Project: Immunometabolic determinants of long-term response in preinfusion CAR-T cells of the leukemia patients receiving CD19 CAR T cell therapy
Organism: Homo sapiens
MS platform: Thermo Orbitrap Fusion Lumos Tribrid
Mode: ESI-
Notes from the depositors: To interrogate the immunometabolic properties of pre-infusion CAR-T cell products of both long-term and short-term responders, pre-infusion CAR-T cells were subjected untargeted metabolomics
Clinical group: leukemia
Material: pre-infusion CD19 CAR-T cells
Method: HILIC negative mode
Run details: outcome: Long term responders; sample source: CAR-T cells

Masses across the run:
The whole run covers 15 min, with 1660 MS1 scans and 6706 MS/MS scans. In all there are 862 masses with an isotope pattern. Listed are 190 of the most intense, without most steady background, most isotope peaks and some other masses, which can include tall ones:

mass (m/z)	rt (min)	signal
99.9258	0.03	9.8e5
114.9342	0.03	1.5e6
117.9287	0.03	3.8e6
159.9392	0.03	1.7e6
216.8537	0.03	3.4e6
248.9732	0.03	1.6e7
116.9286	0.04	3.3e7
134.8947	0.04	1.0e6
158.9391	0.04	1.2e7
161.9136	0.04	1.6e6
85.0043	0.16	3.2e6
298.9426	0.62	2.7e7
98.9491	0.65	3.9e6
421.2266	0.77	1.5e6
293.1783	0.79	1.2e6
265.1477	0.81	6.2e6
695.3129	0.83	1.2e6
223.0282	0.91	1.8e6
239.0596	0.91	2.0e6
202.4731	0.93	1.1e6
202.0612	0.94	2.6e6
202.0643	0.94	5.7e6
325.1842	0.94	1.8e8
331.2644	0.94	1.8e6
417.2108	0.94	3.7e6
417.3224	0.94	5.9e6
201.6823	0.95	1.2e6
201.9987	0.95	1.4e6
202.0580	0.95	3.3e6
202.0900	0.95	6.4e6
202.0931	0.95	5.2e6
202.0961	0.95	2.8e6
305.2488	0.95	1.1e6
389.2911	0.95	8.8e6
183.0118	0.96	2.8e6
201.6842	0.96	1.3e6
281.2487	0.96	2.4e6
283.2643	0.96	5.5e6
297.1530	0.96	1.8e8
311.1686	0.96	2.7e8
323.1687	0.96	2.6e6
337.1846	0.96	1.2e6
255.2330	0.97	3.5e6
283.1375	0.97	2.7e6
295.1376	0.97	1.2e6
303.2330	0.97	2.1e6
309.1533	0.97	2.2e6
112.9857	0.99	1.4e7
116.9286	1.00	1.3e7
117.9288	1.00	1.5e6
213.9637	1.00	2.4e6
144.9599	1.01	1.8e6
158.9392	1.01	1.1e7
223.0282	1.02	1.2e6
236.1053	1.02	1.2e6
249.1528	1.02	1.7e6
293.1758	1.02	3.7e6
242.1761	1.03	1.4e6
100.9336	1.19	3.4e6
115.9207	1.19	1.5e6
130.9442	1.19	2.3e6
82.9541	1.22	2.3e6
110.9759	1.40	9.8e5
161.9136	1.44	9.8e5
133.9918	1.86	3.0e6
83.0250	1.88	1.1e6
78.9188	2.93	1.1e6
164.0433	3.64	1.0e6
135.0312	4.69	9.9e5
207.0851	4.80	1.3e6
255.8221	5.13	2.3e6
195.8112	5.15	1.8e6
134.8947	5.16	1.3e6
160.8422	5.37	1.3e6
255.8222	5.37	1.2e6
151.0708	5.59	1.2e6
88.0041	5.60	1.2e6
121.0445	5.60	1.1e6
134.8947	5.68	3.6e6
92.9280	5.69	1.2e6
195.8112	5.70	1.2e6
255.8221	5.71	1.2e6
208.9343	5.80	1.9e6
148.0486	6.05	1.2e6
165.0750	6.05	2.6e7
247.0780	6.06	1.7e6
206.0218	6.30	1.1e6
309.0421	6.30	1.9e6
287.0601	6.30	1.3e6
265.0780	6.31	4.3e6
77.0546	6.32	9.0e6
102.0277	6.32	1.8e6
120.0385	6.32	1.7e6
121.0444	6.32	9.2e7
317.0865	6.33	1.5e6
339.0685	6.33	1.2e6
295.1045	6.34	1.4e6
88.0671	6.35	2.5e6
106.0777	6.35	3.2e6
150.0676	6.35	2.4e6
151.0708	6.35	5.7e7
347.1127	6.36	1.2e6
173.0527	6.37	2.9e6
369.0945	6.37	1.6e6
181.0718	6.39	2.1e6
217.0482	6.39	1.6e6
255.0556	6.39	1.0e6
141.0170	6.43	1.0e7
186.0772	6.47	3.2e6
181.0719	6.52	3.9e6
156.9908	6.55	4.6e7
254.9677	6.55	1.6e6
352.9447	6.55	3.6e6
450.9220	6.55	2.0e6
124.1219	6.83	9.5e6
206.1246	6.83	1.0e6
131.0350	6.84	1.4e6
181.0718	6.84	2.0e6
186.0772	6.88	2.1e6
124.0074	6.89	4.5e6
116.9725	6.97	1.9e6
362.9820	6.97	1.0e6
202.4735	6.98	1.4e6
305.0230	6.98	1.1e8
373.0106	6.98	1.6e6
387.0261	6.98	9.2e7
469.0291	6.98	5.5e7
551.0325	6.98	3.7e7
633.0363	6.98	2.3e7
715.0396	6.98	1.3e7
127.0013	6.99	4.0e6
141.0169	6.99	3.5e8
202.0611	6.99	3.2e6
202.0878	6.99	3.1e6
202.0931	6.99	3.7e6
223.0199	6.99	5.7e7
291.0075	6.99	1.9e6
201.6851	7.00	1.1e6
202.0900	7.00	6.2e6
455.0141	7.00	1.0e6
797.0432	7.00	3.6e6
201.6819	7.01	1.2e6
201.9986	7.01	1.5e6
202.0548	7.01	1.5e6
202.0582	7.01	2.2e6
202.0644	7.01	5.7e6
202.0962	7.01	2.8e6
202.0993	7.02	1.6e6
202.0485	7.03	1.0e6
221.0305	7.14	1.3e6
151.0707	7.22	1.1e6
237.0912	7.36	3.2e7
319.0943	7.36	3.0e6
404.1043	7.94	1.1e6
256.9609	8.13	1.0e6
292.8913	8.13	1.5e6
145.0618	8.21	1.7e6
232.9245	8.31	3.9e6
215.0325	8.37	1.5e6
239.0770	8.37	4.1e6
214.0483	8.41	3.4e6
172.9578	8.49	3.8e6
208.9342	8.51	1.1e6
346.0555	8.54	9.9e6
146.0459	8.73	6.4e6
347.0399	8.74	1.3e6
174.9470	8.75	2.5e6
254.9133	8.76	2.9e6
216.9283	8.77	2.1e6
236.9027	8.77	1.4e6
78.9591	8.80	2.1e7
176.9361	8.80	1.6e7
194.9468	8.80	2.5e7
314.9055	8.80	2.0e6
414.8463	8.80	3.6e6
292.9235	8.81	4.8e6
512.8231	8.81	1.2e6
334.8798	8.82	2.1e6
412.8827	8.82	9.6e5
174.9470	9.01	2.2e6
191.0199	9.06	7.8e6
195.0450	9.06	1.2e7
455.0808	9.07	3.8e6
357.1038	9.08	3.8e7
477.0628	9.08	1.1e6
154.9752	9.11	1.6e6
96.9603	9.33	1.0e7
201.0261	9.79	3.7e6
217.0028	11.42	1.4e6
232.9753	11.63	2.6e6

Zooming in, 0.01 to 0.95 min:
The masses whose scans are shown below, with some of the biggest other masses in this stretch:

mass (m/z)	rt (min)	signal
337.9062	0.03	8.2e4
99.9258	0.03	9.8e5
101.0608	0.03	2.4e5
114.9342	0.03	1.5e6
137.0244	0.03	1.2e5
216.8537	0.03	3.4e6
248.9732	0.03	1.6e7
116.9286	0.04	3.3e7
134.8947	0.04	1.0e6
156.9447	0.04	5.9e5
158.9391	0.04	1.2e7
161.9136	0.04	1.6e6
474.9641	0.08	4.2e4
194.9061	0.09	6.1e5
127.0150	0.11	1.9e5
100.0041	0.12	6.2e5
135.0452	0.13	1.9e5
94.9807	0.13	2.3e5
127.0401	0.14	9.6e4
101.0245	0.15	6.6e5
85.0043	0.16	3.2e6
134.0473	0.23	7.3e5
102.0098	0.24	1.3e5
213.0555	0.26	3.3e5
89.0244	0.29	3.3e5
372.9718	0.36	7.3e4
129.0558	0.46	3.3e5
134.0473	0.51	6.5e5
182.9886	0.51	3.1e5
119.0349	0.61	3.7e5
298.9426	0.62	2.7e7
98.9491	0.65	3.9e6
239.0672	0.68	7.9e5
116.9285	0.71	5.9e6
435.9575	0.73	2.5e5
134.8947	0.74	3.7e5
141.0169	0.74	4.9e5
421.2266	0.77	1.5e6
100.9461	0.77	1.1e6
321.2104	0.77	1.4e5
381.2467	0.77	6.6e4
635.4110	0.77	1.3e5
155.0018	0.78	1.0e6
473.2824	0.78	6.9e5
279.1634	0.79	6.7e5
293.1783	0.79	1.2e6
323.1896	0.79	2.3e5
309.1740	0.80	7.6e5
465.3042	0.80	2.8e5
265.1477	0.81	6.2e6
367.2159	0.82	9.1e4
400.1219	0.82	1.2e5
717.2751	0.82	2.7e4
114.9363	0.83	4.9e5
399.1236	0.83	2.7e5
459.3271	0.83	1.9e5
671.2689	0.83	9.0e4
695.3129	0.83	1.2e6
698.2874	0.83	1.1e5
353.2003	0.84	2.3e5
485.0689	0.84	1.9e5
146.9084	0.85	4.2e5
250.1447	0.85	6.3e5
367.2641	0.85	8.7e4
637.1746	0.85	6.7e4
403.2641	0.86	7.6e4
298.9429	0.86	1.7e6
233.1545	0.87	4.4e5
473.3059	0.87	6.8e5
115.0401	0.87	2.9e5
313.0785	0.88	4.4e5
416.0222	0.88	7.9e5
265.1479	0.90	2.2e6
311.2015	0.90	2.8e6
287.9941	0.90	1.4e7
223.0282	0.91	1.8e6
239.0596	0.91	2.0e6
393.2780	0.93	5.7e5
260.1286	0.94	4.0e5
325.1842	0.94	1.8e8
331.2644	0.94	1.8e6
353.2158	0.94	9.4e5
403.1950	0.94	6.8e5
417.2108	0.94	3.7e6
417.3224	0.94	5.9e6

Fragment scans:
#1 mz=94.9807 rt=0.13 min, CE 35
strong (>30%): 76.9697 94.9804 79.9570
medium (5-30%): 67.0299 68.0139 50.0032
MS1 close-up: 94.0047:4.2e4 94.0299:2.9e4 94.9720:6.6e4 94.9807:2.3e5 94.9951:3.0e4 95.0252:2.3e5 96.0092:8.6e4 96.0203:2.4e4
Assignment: Reads as inorganic or metal-containing ion. The spectrum may be mixed.

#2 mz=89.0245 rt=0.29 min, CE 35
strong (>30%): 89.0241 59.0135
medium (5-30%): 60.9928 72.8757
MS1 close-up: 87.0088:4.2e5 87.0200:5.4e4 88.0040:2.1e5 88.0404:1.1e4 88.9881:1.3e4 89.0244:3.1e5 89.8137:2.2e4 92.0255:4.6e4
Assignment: C3H5O3-; most likely C3H6O3 as [M-H]-. No structure assigned.
Chance of each structure for C3H6O3 [M-H]-:
  36% 3-hydroxypropionic acid, O=C(O)CCO
  13% Methoxyacetic acid, COCC(=O)O
  3% prop-1-ene-1,1,3-triol, OCC=C(O)O (in silico)
  48% none of these
Assigned peaks:
  59.0135 C2H3O2-
  60.9928 CHO3-
  89.0241 C3H5O3- (precursor)

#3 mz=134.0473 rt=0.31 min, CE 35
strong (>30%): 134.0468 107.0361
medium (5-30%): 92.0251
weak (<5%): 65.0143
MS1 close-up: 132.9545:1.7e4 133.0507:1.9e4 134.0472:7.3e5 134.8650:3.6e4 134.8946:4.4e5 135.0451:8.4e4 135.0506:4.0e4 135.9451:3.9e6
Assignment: Best structure, with high confidence: Adenine, Nc1nc[nH]c2ncnc1-2 (C5H5N5, [M-H]-).
Chance of each structure for C5H5N5 [M-H]-:
  95% Adenine, Nc1nc[nH]c2ncnc1-2
  5% none of these
Assigned peaks:
  65.0143 C3HN2-
  92.0251 C4H2N3-
  107.0361 C4H3N4-
  134.0468 C5H4N5- (precursor)

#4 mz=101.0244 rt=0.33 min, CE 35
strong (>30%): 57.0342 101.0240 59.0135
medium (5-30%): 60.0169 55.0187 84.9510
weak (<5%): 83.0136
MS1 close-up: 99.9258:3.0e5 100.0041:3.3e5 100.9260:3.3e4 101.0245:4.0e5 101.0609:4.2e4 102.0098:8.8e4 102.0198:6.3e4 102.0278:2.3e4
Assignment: Ion formula C4H5O3-; adduct and structure open.
Assigned peaks:
  55.0187 C3H3O-
  57.0342 C3H5O-
  59.0135 C2H3O2-
  83.0136 C4H3O2-
  101.0240 C4H5O3- (precursor)

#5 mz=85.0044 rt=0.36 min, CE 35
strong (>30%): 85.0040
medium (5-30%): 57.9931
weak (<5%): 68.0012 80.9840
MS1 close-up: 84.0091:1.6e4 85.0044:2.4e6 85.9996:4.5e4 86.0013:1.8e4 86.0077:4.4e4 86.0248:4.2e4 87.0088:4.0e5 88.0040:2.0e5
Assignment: C2HN2O2-; most likely C2H2N2O2 as [M-H]-. No structure assigned.
Assigned peaks:
  57.9931 CNO2-
  68.0012 C2N2O-•
  85.0040 C2HN2O2- (precursor)

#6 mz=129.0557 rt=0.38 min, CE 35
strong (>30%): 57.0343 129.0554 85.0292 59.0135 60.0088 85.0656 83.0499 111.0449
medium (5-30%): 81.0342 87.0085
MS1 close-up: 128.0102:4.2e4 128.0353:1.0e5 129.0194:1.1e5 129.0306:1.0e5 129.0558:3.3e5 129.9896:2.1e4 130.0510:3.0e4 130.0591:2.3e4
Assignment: Ion formula C6H9O3-; adduct and structure open.
Assigned peaks:
  57.0343 C3H5O-
  59.0135 C2H3O2-
  81.0342 C5H5O-
  83.0499 C5H7O-
  85.0292 C4H5O2-
  85.0656 C5H9O-
  87.0085 C3H3O3-
  111.0449 C6H7O2-
  129.0554 C6H9O3- (precursor)

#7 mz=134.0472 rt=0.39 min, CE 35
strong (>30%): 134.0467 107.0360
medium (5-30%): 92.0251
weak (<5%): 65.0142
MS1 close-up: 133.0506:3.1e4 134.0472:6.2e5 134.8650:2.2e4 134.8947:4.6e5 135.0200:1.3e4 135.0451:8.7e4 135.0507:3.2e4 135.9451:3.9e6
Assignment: Best structure, with high confidence: Adenine, Nc1nc[nH]c2ncnc1-2 (C5H5N5, [M-H]-).
Chance of each structure for C5H5N5 [M-H]-:
  95% Adenine, Nc1nc[nH]c2ncnc1-2
  5% none of these
Assigned peaks:
  65.0142 C3HN2-
  92.0251 C4H2N3-
  107.0360 C4H3N4-
  134.0467 C5H4N5- (precursor)

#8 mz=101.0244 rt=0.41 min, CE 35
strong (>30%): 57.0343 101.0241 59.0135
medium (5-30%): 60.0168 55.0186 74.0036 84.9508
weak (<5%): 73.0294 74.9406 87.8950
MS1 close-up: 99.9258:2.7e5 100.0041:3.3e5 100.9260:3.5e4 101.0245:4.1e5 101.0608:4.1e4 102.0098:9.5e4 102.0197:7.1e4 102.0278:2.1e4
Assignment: Ion formula C4H5O3-; adduct and structure open.
Assigned peaks:
  55.0186 C3H3O-
  57.0343 C3H5O-
  59.0135 C2H3O2-
  73.0294 C3H5O2-
  101.0241 C4H5O3- (precursor)

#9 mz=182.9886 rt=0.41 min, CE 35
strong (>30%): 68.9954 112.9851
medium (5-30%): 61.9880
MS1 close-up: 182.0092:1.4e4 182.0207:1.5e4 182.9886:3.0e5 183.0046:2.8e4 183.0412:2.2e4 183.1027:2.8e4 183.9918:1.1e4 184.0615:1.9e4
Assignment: Ion formula C3HF6O2-; adduct and structure open. Likely class: Organooxygen compounds.
Assigned peaks:
  68.9954 CF3-
  112.9851 C2F3O2-

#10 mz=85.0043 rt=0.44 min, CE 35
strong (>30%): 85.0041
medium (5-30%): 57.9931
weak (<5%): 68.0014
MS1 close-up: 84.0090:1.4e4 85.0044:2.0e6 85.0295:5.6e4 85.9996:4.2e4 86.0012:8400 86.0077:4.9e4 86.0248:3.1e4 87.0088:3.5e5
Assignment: C2HN2O2-; most likely C2H2N2O2 as [M-H]-. No structure assigned.
Chance of each structure for C2H2N2O2 [M-H]-:
  50% 1-cyano-N-hydroxyformamide, N#CC(=O)NO
  7% Furoxan, [O-][n+]1ccno1
  43% none of these
Assigned peaks:
  57.9931 CNO2-
  68.0014 C2N2O-•
  85.0041 C2HN2O2- (precursor)

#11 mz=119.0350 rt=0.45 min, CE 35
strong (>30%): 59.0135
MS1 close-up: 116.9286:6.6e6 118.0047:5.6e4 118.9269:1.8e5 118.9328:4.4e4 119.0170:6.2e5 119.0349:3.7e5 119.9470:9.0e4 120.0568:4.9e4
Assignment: Ion formula C4H7O4-; adduct and structure open.
Assigned peaks:
  59.0135 C2H3O2-

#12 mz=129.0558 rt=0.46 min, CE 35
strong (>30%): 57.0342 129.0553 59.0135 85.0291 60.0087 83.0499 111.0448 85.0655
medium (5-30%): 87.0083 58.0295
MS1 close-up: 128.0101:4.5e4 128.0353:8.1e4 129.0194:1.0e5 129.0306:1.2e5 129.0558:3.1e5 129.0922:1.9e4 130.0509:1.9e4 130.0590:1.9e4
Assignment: Ion formula C6H9O3-; adduct and structure open.
Assigned peaks:
  57.0342 C3H5O-
  59.0135 C2H3O2-
  83.0499 C5H7O-
  85.0291 C4H5O2-
  85.0655 C5H9O-
  87.0083 C3H3O3-
  111.0448 C6H7O2-
  129.0553 C6H9O3- (precursor)

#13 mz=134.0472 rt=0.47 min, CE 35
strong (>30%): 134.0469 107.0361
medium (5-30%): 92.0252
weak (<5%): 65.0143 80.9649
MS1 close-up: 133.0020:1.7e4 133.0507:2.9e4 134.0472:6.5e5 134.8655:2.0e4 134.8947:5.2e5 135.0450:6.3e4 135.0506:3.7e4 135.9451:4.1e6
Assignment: Best structure, with high confidence: Adenine, Nc1nc[nH]c2ncnc1-2 (C5H5N5, [M-H]-).
Chance of each structure for C5H5N5 [M-H]-:
  95% Adenine, Nc1nc[nH]c2ncnc1-2
  5% none of these
Assigned peaks:
  65.0143 C3HN2-
  92.0252 C4H2N3-
  107.0361 C4H3N4-
  134.0469 C5H4N5- (precursor)

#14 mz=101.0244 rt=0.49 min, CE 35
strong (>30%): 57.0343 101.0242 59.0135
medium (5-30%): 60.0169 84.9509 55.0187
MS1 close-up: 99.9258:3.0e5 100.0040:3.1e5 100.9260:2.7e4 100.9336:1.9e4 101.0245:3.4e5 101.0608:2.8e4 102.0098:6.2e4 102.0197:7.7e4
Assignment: Ion formula C4H5O3-; adduct and structure open.
Assigned peaks:
  55.0187 C3H3O-
  57.0343 C3H5O-
  59.0135 C2H3O2-
  101.0242 C4H5O3- (precursor)

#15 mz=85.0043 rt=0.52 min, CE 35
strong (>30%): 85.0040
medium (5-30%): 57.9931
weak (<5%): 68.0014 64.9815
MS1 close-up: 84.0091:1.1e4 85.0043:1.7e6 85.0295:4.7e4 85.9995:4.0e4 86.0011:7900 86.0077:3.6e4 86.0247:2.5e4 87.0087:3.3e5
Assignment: C2HN2O2-; most likely C2H2N2O2 as [M-H]-. No structure assigned.
Chance of each structure for C2H2N2O2 [M-H]-:
  11% 1-cyano-N-hydroxyformamide, N#CC(=O)NO
  4% Furoxan, [O-][n+]1ccno1
  85% none of these
Assigned peaks:
  57.9931 CNO2-
  68.0014 C2N2O-•
  85.0040 C2HN2O2- (precursor)

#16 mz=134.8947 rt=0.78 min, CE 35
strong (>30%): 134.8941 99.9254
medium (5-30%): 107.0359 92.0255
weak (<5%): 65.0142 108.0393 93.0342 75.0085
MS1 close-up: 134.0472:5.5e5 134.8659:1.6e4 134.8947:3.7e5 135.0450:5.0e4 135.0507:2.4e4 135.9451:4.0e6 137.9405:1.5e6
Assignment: Not annotated.

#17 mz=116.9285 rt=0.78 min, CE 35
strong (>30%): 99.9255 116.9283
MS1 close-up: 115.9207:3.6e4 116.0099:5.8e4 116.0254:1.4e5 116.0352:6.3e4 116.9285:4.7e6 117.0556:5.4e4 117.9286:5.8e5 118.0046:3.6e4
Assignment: Reads as inorganic or metal-containing ion. A better scan would help confirm this.

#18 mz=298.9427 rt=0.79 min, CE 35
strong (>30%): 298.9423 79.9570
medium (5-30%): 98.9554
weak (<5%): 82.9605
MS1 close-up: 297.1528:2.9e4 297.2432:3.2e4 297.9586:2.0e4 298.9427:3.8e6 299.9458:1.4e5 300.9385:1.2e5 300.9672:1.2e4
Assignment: Reads as inorganic or metal-containing ion.

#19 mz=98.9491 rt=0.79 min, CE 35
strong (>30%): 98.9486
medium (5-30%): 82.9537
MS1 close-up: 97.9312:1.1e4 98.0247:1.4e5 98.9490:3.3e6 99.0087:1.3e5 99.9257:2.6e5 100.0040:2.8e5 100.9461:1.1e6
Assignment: Reads as inorganic or metal-containing ion.

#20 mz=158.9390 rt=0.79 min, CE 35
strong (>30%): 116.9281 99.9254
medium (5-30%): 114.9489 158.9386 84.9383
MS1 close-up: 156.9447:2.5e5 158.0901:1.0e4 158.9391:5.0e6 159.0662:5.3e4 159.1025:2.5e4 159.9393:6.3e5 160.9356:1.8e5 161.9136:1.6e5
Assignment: Reads as inorganic or metal-containing ion.

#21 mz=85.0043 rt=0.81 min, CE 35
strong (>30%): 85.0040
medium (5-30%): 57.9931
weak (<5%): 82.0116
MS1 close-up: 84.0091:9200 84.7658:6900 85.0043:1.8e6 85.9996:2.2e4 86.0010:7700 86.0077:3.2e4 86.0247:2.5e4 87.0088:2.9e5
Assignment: C2HN2O2-; most likely C2H2N2O2 as [M-H]-. No structure assigned. A better scan would help confirm this.
Chance of each structure for C2H2N2O2 [M-H]-:
  43% 1-cyano-N-hydroxyformamide, N#CC(=O)NO
  6% Furoxan, [O-][n+]1ccno1
  51% none of these
Assigned peaks:
  57.9931 CNO2-
  85.0040 C2HN2O2- (precursor)

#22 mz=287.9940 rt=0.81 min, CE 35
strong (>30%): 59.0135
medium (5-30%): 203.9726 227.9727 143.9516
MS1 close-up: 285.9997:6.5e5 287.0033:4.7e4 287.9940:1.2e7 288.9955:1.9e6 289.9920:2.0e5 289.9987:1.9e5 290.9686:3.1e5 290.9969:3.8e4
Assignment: By mass alone: 59.0135 C2H3O2-. Candidate ion formulas, none certain: C8H8N3O5P2-, score 0.09.

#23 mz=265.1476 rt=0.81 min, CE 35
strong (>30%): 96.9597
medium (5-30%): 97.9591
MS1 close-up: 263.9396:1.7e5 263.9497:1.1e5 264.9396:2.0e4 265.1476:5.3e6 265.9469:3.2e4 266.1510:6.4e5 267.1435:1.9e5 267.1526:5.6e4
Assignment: [M-H]- of C12H26O4S; probably Dodecyl sulfate, CCCCCCCCCCCCOS(=O)(=O)O or a near isomer. Likely class: Organic sulfuric acids and derivatives.
Assigned peaks:
  96.9597 HO4S-

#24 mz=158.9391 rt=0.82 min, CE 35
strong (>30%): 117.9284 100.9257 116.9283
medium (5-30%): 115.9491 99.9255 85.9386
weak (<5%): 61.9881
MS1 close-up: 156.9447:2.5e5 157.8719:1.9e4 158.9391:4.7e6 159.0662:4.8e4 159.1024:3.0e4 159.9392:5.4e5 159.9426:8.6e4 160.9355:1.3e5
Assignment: Reads as inorganic or metal-containing ion.

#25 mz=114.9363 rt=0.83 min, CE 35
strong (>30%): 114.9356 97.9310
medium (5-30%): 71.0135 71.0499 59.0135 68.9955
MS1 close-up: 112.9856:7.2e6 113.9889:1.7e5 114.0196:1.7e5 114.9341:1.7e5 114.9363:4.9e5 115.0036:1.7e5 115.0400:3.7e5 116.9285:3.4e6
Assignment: Unassigned. The spectrum may be mixed.

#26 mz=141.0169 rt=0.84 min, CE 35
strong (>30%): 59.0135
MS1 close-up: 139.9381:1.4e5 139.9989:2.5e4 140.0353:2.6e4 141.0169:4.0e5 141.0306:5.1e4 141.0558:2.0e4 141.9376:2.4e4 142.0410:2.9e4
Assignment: C4H6NaO4-; most likely C4H8O4 as [M+Na-2H]-. No structure assigned. Another ion of the same compound would help confirm this.
Assigned peaks:
  59.0135 C2H3O2-

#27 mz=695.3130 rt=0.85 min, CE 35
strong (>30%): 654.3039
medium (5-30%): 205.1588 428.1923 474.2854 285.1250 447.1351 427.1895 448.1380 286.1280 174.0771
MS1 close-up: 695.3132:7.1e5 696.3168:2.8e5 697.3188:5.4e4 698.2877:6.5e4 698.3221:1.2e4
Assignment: Candidate ion formulas, none certain: C37H48FN4O4S2-, score 0.09.

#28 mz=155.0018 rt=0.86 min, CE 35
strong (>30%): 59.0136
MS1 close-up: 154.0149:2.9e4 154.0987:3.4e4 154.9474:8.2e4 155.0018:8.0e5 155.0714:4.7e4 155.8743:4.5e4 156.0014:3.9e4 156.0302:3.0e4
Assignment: Tentative composition C3H7O5S-. This spectrum alone may not be enough to confirm it.
Chance of each structure for C3H8O5S [M-H]-:
  45% LLQ, O=S(=O)(O)CC(O)CO
  3% 2,2-dihydroxypropane-1-sulfonic acid, CC(O)(O)CS(=O)(=O)O
  52% none of these
Assigned peaks:
  59.0136 C2H3O2-

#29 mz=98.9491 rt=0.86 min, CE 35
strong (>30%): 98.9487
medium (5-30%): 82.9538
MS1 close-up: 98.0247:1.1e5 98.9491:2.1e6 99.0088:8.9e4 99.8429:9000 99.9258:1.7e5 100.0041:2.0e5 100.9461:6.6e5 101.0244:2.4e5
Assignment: Reads as inorganic or metal-containing ion.

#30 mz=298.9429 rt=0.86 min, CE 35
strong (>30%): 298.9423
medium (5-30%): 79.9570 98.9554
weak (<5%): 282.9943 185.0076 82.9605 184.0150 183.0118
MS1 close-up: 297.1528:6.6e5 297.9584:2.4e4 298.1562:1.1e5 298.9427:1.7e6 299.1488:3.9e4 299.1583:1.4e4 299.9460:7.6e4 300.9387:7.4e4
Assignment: Reads as inorganic or metal-containing ion.

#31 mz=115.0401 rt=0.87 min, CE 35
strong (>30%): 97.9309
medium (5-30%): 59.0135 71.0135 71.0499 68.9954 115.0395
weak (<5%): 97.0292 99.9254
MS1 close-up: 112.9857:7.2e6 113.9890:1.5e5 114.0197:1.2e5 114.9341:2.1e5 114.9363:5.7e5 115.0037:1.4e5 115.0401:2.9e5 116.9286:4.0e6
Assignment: Ion formula C5H7O3-; adduct and structure open. The spectrum may be mixed.

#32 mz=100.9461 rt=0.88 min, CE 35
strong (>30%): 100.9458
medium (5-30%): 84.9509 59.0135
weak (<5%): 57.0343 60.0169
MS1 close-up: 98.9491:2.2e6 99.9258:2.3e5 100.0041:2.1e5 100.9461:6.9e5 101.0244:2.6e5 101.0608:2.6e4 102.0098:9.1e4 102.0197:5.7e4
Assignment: No confident match or formula.

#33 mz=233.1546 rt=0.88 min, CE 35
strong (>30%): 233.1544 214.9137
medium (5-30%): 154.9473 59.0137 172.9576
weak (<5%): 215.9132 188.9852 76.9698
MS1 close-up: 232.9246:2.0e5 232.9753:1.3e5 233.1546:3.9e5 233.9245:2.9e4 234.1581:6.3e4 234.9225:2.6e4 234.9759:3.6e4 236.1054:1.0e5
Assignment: Reads as inorganic or metal-containing ion. A better scan would help confirm this.

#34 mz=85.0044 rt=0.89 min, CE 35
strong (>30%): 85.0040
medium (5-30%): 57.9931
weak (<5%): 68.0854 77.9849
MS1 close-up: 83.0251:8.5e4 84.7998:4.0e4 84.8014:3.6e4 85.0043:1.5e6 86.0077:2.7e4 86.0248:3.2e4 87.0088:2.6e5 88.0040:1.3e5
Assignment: C2HN2O2-; most likely C2H2N2O2 as [M-H]-. No structure assigned. A better scan would help confirm this.
Chance of each structure for C2H2N2O2 [M-H]-:
  23% 1-cyano-N-hydroxyformamide, N#CC(=O)NO
  77% none of these
Assigned peaks:
  57.9931 CNO2-
  85.0040 C2HN2O2- (precursor)

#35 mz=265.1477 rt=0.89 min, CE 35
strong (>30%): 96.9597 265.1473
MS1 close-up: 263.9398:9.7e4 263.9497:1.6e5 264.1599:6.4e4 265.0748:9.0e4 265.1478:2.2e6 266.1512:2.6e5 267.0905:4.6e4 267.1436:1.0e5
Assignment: [M-H]- of C12H26O4S; probably Dodecyl sulfate, CCCCCCCCCCCCOS(=O)(=O)O or a near isomer. Likely class: Organic sulfuric acids and derivatives.
Assigned peaks:
  96.9597 HO4S-
  265.1473 C12H25O4S- (precursor)

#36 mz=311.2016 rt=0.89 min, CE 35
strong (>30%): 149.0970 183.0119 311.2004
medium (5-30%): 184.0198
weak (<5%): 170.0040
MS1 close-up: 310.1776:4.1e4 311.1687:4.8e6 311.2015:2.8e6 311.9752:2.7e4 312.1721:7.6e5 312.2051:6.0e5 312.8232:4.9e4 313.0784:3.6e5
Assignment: C21H27O2-; most likely C21H28O2 as [M-H]-. No structure assigned. Likely class: Benzene and substituted derivatives.
Chance of each structure for C21H28O2 [M-H]-:
  13% 4-tert-butyl-2-[(5-tert-butyl-2-hydroxyphenyl)methyl]phenol, CC(C)(C)c1ccc(O)c(Cc2cc(C(C)(C)C)ccc2O)c1
  9% Cc1ccc(C(C)C)c(O)c1Cc1c(C)ccc(C(C)C)c1O
  5% 2-tert-butyl-6-[(3-tert-butyl-2-hydroxyphenyl)methyl]phenol, CC(C)(C)c1cccc(Cc2cccc(C(C)(C)C)c2O)c1O
  4% 4-butan-2-yl-2-[(5-butan-2-yl-2-hydroxyphenyl)methyl]phenol, CCC(C)c1ccc(O)c(Cc2cc(C(C)CC)ccc2O)c1
  3% Cc1cc(Cc2cc(C)c(C(C)C)cc2O)c(O)cc1C(C)C
  66% none of these
Assigned peaks:
  149.0970 C10H13O-
  311.2004 C21H27O2- (precursor)

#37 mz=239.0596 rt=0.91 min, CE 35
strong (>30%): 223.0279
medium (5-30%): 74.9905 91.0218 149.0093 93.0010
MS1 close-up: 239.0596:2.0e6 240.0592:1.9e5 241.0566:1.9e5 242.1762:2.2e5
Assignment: Formula C8H16O6S ([M-H]-), rings plus double bonds: 1. No structure assigned.
Assigned peaks:
  74.9905 C2H3OS-
  91.0218 C3H7OS-
  93.0010 C2H5O2S-
  149.0093 C4H5O6-
  223.0279 C7H11O6S-

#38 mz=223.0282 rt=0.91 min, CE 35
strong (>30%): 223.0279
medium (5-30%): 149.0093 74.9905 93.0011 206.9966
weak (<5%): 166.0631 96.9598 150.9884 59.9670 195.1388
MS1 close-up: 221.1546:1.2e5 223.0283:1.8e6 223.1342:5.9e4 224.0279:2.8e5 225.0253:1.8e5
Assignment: Appears at about the same time as scan 37, which has this ion among its fragments, so it may be a piece broken off in the ion source. Without that clue: The ion is best explained as C7H11O6S-.
Assigned peaks:
  74.9905 C2H3OS-
  93.0011 C2H5O2S-
  96.9598 HO4S-
  149.0093 C4H5O6-
  206.9966 C6H7O6S-
  223.0279 C7H11O6S- (precursor)

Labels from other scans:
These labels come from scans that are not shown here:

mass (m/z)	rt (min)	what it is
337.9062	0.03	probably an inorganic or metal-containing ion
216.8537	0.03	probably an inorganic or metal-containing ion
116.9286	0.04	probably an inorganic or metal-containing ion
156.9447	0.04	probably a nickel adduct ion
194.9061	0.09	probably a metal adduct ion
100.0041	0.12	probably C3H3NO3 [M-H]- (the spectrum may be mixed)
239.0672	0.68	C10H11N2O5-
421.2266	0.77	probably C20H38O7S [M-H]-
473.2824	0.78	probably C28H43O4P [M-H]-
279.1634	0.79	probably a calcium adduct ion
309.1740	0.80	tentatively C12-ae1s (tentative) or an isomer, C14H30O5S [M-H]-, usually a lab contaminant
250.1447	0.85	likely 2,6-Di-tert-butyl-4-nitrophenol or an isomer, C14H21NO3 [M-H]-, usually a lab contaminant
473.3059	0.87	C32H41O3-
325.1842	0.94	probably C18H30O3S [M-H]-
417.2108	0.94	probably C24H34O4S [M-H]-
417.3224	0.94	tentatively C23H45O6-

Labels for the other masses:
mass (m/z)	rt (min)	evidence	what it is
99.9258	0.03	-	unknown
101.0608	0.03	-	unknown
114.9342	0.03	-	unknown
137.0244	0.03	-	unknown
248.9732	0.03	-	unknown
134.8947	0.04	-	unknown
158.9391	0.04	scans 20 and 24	probably an inorganic or metal-containing ion
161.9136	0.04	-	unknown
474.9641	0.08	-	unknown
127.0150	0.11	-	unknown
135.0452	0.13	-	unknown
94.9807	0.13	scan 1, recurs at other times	probably an inorganic or metal-containing ion (perhaps background, or a peak's tail)
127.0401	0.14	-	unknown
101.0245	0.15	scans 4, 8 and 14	C4H5O3-
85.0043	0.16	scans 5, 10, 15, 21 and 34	probably C2H2N2O2 [M-H]-
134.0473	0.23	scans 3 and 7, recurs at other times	Adenine, C5H5N5 [M-H]- (perhaps background, or a peak's tail)
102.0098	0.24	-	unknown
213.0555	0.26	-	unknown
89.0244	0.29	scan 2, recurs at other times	probably C3H6O3 [M-H]- (perhaps background, or a peak's tail)
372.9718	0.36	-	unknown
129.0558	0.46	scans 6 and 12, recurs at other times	C6H9O3- (perhaps background, or a peak's tail)
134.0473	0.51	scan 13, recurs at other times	Adenine, C5H5N5 [M-H]- (perhaps background, or a peak's tail)
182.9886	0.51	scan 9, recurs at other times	C3HF6O2- (perhaps background, or a peak's tail)
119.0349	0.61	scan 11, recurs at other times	C4H7O4- (perhaps background, or a peak's tail)
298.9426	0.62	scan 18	probably an inorganic or metal-containing ion
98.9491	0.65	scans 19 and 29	probably an inorganic or metal-containing ion
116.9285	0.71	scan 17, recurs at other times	probably an inorganic or metal-containing ion (perhaps background, or a peak's tail)
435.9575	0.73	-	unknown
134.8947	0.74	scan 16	unknown
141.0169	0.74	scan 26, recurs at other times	probably C4H8O4 [M+Na-2H]- (perhaps background, or a peak's tail)
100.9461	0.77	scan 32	unknown
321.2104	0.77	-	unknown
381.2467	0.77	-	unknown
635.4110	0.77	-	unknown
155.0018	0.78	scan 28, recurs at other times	tentatively C3H7O5S- (perhaps background, or a peak's tail)
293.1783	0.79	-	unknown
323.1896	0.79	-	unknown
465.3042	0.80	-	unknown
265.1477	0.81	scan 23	likely Dodecyl sulfate or an isomer, C12H26O4S [M-H]-, usually a lab contaminant
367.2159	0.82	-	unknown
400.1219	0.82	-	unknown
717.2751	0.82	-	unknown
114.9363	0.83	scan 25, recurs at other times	unknown (perhaps background, or a peak's tail)
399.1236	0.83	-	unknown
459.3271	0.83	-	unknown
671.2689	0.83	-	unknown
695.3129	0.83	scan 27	unknown
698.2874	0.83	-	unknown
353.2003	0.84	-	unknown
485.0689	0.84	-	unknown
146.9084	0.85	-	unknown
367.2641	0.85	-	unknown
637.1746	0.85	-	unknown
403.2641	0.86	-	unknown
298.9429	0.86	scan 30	probably an inorganic or metal-containing ion
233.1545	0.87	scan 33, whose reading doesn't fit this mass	unknown
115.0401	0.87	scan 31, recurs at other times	probably C5H7O3- (the spectrum may be mixed) (perhaps background, or a peak's tail)
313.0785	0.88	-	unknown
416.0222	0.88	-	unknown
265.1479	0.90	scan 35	likely Dodecyl sulfate or an isomer, C12H26O4S [M-H]-, usually a lab contaminant
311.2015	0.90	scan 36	probably C21H28O2 [M-H]-
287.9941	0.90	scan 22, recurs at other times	unknown (perhaps background, or a peak's tail)
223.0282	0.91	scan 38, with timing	C7H11O6S-, probably an in-source fragment of the molecule that gives 239.0596 (C8H16O6S)
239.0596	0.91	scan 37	probably C8H16O6S [M-H]-
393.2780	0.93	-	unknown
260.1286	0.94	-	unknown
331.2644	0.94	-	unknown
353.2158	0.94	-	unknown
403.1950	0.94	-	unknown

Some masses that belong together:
- At 0.91 min, 2 masses probably come from one molecule, C8H16O6S: 239.0596 [M-H]- and 223.0282 fragment.